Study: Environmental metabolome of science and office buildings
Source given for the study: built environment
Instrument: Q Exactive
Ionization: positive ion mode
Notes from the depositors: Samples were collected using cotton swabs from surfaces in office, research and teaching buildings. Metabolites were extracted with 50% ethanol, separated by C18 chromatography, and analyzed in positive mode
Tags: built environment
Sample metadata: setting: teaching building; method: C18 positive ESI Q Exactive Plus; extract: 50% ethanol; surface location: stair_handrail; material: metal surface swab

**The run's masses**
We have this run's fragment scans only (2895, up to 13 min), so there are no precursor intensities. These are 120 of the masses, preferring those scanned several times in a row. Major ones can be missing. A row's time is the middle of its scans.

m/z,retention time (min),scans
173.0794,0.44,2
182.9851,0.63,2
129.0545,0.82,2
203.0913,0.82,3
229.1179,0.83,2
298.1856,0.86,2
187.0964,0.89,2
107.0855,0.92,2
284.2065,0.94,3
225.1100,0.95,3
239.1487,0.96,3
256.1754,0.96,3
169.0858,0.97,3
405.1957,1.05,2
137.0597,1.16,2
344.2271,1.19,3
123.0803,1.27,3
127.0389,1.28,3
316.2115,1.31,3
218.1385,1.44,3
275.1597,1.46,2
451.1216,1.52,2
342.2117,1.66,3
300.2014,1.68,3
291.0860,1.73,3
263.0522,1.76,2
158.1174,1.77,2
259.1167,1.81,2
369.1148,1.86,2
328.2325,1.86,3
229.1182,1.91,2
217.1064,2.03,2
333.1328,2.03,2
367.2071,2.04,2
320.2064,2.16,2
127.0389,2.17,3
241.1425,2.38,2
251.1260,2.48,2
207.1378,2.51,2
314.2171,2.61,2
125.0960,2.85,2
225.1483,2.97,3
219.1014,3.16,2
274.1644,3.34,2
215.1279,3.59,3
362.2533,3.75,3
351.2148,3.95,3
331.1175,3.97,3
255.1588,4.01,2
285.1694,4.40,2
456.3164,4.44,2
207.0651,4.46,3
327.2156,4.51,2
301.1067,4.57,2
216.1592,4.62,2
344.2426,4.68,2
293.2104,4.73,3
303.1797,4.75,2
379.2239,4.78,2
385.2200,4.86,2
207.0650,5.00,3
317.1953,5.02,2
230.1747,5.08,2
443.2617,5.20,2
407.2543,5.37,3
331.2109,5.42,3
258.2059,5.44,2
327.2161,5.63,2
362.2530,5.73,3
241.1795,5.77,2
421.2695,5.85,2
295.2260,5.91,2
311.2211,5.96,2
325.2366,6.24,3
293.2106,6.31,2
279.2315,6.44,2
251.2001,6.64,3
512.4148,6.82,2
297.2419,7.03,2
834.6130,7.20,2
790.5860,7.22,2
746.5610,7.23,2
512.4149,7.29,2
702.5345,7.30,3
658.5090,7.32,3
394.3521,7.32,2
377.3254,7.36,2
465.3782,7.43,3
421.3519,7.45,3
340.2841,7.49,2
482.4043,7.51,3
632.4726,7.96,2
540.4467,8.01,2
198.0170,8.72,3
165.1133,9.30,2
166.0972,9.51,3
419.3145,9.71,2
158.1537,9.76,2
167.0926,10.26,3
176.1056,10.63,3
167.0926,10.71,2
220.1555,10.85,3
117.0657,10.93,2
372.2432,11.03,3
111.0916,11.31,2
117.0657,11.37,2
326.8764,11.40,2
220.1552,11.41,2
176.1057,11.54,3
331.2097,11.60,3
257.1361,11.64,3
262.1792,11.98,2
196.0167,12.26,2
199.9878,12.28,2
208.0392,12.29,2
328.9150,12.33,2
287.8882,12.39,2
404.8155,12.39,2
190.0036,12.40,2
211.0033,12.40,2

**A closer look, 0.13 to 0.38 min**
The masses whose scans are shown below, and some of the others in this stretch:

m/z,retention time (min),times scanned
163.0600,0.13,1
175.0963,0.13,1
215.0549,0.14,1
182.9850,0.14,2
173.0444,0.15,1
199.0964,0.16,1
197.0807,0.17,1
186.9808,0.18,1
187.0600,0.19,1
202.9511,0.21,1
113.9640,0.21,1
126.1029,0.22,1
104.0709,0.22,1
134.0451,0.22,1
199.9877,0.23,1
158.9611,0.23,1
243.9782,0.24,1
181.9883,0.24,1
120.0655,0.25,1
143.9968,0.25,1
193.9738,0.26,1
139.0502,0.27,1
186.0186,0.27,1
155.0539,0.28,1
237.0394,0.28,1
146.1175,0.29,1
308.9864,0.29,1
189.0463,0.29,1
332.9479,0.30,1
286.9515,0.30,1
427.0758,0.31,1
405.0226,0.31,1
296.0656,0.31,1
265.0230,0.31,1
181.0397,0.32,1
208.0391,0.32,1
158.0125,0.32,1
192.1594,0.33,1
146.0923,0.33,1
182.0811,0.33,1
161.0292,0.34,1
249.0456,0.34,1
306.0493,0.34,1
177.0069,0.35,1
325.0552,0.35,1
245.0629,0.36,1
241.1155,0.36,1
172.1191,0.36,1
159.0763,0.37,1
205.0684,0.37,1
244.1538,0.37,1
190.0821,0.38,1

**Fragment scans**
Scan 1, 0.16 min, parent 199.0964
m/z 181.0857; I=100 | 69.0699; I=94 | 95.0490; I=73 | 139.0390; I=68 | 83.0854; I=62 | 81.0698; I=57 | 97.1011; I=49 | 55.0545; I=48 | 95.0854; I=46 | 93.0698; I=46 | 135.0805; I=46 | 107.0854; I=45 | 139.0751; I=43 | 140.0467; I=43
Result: Likely formula C10H14O4 ([M+H]+, ion C10H15O4+).
Peaks: 181.0857 C10H13O3+; 140.0467 C7H8O3+•; 139.0751 C8H11O2+; 139.0390 C7H7O3+; 135.0805 C9H11O+; 107.0854 C8H11+; 97.1011 C7H13+; 95.0854 C7H11+; 95.0490 C6H7O+; 93.0698 C7H9+; 83.0854 C6H11+; 81.0698 C6H9+; 69.0699 C5H9+; 55.0545 C4H7+

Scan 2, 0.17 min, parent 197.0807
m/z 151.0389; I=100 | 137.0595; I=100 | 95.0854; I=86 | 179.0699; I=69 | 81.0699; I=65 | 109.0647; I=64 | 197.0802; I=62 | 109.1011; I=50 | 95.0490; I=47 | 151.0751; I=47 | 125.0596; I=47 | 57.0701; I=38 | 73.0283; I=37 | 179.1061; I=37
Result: Likely formula C10H12O4 ([M+H]+, ion C10H13O4+).
Peaks: 197.0802 C10H13O4+ precursor; 179.0699 C10H11O3+; 151.0751 C9H11O2+; 151.0389 C8H7O3+; 137.0595 C8H9O2+; 125.0596 C7H9O2+; 109.1011 C8H13+; 109.0647 C7H9O+; 95.0854 C7H11+; 95.0490 C6H7O+; 81.0699 C6H9+; 73.0283 C3H5O2+; 57.0701 C4H9+

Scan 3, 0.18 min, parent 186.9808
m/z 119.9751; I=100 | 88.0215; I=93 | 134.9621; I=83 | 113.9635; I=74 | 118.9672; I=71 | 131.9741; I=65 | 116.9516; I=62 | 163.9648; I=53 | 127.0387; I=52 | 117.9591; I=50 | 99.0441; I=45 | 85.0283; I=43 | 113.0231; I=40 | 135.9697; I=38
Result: Likely inorganic or metal-containing ion.

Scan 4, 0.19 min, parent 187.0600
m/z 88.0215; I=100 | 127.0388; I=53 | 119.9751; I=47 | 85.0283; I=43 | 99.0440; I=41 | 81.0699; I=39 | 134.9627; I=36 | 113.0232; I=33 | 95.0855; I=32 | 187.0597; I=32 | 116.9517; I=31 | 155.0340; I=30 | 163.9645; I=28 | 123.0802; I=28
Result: Likely formula C8H10O5 ([M+H]+, ion C8H11O5+). This scan alone may not settle the call.
Peaks: 187.0597 C8H11O5+ precursor; 155.0340 C7H7O4+; 127.0388 C6H7O3+; 113.0232 C5H5O3+; 99.0440 C5H7O2+; 85.0283 C4H5O2+; 81.0699 C6H9+

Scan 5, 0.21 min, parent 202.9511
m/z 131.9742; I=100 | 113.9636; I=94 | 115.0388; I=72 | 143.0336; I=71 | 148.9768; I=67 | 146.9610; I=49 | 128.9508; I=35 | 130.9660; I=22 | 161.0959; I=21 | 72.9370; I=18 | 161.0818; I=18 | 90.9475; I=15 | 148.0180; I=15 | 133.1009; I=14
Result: Likely iron adduct ion: FeC4H5NO5+.

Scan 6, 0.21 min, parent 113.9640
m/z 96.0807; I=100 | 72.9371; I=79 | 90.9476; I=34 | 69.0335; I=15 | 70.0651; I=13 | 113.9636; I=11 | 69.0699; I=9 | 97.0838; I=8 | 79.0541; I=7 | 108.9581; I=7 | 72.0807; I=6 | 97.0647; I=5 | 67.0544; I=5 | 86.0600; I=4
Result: Likely iron adduct ion: FeC2H4NO+. This scan alone may not settle the call.

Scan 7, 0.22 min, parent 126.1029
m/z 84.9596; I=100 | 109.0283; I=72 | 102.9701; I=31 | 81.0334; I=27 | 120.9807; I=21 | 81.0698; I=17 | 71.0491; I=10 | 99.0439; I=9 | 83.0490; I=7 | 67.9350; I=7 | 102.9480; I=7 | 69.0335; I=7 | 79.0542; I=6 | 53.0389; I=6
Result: Small ions: 83.0490 C5H7O+, 81.0698 C6H9+, 79.0542 C6H7+, 71.0491 C4H7O+, 69.0335 C4H5O+, 53.0389 C4H5+. Formula: undetermined. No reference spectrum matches.

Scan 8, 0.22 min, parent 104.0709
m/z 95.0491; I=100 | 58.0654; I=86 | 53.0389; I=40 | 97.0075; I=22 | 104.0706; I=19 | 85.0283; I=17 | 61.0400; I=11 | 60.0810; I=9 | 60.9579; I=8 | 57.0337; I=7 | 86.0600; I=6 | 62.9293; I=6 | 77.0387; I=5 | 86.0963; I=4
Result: Tentative composition C4H10NO2+.

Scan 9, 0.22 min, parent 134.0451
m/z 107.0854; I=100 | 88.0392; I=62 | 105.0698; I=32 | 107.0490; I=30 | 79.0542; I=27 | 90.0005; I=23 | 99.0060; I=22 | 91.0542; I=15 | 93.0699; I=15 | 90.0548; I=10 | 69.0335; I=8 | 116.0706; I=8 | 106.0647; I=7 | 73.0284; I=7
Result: Likely formula C4H7NO4 ([M+H]+, ion C4H8NO4+).

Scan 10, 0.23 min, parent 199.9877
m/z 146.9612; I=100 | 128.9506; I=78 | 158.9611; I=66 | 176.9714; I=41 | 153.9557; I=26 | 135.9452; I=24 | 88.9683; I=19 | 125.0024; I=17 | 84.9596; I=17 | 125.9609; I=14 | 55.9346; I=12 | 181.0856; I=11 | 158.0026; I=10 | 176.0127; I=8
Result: Likely iron adduct ion: FeC5H8N2O3+.

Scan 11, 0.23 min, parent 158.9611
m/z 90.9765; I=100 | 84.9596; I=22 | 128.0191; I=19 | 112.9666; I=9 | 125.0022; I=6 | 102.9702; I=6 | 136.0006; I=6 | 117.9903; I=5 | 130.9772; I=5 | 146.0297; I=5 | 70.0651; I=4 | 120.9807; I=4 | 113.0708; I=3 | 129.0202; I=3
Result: Likely inorganic or metal-containing ion.

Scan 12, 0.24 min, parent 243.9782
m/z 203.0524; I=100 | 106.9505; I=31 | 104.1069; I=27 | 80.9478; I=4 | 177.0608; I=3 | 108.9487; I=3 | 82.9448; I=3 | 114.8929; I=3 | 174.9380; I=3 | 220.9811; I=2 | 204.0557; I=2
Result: Likely inorganic or metal-containing ion. This scan alone may not settle the call.

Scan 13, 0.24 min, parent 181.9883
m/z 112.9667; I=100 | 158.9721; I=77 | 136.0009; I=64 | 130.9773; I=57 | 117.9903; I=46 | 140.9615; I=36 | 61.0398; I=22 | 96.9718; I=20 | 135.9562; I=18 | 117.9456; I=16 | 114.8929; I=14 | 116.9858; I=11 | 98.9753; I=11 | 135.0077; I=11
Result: Likely inorganic or metal-containing ion. This scan alone may not settle the call.

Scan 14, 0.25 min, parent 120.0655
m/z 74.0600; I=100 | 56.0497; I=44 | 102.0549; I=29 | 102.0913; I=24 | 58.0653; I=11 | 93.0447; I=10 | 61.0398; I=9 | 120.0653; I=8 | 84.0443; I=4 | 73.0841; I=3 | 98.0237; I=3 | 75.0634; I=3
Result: Likely formula C4H9NO3 ([M+H]+, ion C4H10NO3+).
Candidates for C4H9NO3 [M+H]+, with the chance of each: 16% threonine, CC(O)C(N)C(=O)O; 84% something else
Peaks: 120.0653 C4H10NO3+ precursor; 102.0549 C4H8NO2+; 74.0600 C3H8NO+; 58.0653 C3H8N+; 56.0497 C3H6N+

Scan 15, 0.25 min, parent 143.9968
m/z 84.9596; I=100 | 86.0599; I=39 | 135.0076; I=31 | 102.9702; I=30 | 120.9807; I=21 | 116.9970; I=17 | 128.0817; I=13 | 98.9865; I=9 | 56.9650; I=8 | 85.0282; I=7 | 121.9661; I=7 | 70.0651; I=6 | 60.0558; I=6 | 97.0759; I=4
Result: Formula: undetermined. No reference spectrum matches.

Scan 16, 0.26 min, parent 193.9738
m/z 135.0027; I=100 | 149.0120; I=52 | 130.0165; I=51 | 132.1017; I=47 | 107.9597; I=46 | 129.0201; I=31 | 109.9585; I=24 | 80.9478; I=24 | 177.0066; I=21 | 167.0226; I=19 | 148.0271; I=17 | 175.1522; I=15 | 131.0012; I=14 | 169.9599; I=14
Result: Formula: undetermined. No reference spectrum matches.

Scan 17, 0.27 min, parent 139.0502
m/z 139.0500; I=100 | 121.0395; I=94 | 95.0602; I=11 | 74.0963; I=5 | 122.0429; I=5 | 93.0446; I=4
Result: Neutral formula C6H6N2O2 ([M+H]+); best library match Urocanic acid, SMILES O=C(O)C=Cc1c[nH]cn1.
Peaks: 139.0500 C6H7N2O2+ precursor; 121.0395 C6H5N2O+; 95.0602 C5H7N2+; 93.0446 C5H5N2+

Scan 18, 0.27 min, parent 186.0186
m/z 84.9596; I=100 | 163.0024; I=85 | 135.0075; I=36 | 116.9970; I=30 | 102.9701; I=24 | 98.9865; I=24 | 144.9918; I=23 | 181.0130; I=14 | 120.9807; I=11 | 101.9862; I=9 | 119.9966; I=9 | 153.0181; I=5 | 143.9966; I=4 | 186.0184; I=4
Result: Likely calcium adduct ion: CaC4H8N3O3+.

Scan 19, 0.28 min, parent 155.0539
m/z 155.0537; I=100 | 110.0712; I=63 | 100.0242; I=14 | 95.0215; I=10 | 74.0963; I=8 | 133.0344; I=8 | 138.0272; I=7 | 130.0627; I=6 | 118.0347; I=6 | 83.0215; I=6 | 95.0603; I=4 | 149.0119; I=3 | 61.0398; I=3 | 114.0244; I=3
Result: Likely formula C3H8N4O2 ([M+Na]+, ion C3H8N4NaO2+).

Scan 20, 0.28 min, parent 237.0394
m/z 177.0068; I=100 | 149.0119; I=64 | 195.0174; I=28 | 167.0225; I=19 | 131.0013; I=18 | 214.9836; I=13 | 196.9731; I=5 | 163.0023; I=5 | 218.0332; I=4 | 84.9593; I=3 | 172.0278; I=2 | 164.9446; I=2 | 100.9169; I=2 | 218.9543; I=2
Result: Likely metal adduct ion.

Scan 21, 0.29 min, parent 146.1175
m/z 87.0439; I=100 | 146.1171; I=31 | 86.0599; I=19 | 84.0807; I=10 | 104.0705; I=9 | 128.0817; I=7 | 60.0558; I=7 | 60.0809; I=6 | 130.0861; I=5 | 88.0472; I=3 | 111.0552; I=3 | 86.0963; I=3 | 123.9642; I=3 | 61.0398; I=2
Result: The ion is C7H16NO2+.
Peaks: 146.1171 C7H16NO2+ precursor; 130.0861 C6H12NO2+; 104.0705 C4H10NO2+; 87.0439 C4H7O2+; 86.0599 C4H8NO+; 84.0807 C5H10N+; 60.0809 C3H10N+

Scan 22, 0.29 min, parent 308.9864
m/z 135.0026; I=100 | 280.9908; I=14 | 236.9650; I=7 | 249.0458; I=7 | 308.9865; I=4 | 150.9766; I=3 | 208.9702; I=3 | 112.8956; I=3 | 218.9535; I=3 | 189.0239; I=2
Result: Neutral losses: CO to 280.9908. Tentative formulas, best first: C10H11Cl2N2O3S+ 0.08. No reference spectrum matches.

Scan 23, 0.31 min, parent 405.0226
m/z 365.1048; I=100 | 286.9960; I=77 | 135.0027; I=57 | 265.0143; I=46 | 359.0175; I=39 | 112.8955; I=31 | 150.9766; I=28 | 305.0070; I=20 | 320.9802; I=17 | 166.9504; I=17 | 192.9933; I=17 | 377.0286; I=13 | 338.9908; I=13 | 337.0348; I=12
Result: Neutral losses: CO to 377.0286, CH2O2 to 359.0175. Formula: undetermined. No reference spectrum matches.

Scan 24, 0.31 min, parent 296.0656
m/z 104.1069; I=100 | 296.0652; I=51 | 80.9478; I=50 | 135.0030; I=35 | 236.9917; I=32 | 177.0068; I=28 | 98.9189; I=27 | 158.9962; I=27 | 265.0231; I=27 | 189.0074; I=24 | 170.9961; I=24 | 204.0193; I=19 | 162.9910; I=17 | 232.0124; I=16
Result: Neutral losses: CH5N to 265.0231, C3H9N to 236.9917. Small ions: 104.1069 C5H14NO+. Often a marker: 104.1069 (choline); isomers are possible. Formula: undetermined. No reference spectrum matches.

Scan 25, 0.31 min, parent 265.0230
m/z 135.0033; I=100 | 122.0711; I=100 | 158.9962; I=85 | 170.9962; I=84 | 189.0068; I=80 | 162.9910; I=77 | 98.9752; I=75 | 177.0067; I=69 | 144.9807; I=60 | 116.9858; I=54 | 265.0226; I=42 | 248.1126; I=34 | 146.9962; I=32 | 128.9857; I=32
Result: Likely calcium adduct ion: CaC7H13O8+. This scan alone may not settle the call.

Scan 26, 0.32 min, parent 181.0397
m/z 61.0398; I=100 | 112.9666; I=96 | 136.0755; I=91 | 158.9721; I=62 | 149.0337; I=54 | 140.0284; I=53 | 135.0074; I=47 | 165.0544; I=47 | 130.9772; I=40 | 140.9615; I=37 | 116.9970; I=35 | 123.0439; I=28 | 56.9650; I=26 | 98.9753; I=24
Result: Formula: undetermined. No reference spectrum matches.

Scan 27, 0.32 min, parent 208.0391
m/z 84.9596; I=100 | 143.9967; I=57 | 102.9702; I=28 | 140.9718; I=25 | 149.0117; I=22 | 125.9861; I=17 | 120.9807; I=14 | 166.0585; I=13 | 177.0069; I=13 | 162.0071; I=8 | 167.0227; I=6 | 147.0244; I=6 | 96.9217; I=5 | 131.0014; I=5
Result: Likely inorganic or metal-containing ion.

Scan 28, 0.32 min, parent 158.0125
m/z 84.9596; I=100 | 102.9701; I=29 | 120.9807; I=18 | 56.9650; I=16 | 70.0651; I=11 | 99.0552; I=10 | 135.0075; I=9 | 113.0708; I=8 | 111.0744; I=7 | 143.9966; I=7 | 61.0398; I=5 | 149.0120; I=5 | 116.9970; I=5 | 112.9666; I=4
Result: Likely inorganic or metal-containing ion. This scan alone may not settle the call.

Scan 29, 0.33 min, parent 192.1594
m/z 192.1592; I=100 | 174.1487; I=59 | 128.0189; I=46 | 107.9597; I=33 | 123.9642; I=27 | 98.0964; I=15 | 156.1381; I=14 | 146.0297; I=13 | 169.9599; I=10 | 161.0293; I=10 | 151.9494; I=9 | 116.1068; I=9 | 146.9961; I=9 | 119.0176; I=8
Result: Likely formula C9H21NO3 ([M+H]+, ion C9H22NO3+).

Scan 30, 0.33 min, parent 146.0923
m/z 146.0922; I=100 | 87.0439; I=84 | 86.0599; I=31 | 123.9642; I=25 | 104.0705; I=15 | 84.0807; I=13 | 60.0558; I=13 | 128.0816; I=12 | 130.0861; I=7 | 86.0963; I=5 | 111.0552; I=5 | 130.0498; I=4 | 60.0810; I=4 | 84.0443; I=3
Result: Formula C5H11N3O2, ion [M+H]+. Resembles 4-guanidinobutanoic acid (NC(N)=NCCCC(=O)O) but not peak for peak; possibly an isomer. Compound class: Organic acids and derivatives > Carboxylic acids and derivatives.
Peaks: 146.0922 C5H12N3O2+ precursor; 128.0816 C5H10N3O+; 111.0552 C5H7N2O+; 104.0705 C4H10NO2+; 87.0439 C4H7O2+; 86.0599 C4H8NO+; 60.0810 C3H10N+

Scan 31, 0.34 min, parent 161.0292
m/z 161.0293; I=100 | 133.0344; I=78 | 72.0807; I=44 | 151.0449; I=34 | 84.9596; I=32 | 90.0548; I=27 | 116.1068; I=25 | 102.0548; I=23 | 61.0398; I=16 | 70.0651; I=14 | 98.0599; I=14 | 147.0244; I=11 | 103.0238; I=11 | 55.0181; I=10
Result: Likely magnesium adduct ion: MgC4H9O5+. This scan alone may not settle the call.

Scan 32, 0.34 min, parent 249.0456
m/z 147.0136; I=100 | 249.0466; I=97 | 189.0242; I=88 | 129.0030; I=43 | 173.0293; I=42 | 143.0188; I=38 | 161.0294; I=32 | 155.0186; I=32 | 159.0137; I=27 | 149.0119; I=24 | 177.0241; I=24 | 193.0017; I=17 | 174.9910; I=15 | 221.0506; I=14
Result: Neutral losses: CO to 221.0506, C2H4O2 to 189.0242. Formula: undetermined. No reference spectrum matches.

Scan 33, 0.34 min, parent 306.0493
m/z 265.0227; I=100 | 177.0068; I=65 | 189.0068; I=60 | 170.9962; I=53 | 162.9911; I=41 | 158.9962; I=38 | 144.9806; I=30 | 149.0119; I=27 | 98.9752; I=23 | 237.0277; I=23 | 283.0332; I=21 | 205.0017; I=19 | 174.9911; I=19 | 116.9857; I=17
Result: Likely metal adduct ion.

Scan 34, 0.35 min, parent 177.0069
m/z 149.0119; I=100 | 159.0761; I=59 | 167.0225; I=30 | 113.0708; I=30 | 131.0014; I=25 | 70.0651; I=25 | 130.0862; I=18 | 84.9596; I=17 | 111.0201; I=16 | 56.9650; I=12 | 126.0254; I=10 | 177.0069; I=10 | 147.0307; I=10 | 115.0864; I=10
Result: Elutes with scan 17, and together they fit one molecule, C6H6N2O2, as [M+H]+ there and [M+K]+ here. Going by this scan only: Likely metal adduct ion.

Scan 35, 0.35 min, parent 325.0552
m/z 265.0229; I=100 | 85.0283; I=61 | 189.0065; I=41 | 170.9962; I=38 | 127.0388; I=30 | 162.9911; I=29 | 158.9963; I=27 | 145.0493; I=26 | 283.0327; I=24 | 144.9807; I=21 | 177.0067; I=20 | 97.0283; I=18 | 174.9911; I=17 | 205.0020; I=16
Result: Small ions: 145.0493 C6H9O4+, 127.0388 C6H7O3+, 97.0283 C5H5O2+, 85.0283 C4H5O2+. Formula: undetermined. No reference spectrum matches.

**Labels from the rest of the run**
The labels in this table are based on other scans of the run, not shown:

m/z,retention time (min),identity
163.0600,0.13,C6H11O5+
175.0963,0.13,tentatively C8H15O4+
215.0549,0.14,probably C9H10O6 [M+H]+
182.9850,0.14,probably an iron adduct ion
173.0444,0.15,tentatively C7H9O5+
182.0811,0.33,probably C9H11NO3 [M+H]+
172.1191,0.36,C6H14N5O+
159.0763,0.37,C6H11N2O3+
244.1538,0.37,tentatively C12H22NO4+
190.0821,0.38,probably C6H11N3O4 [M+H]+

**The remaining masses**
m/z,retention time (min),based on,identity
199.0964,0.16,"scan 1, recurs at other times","probably C10H14O4 [M+H]+ (perhaps background, or a peak's tail)"
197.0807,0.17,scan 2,probably C10H12O4 [M+H]+
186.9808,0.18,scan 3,probably an inorganic or metal-containing ion
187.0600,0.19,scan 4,probably C8H10O5 [M+H]+
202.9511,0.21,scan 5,probably an iron adduct ion
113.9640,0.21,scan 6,probably an iron adduct ion
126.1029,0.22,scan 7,unknown
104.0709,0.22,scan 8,tentatively C4H10NO2+
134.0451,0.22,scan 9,probably C4H7NO4 [M+H]+
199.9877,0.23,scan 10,probably an iron adduct ion
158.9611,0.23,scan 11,probably an inorganic or metal-containing ion
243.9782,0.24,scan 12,probably an inorganic or metal-containing ion
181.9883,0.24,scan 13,probably an inorganic or metal-containing ion
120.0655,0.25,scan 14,probably C4H9NO3 [M+H]+
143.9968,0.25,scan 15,unknown
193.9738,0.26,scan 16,unknown
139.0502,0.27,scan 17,"putatively Urocanic acid, C6H6N2O2 [M+H]+"
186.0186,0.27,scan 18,probably a calcium adduct ion
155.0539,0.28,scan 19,probably C3H8N4O2 [M+Na]+
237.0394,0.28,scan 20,probably a metal adduct ion
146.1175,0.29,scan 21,C7H16NO2+
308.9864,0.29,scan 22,unknown
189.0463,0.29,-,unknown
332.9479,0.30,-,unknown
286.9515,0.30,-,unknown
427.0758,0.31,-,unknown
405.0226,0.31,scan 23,unknown
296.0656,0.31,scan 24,unknown
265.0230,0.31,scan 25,probably a calcium adduct ion
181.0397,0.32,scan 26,unknown
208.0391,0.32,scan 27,probably an inorganic or metal-containing ion
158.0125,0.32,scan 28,probably an inorganic or metal-containing ion
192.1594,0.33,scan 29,probably C9H21NO3 [M+H]+
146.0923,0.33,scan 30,"tentatively 4-guanidinobutanoic acid or an isomer, C5H11N3O2 [M+H]+"
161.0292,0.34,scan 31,probably a magnesium adduct ion
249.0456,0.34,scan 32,unknown
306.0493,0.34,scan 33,probably a metal adduct ion
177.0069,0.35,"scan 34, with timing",probably [M+K]+ of the molecule that gives 139.0502 (putatively Urocanic acid)
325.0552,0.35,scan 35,unknown
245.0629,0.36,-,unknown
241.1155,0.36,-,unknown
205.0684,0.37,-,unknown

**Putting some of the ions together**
- At 0.27 min, 2 masses probably come from one molecule, putatively Urocanic acid (C6H6N2O2): 139.0502 [M+H]+ and 177.0069 [M+K]+.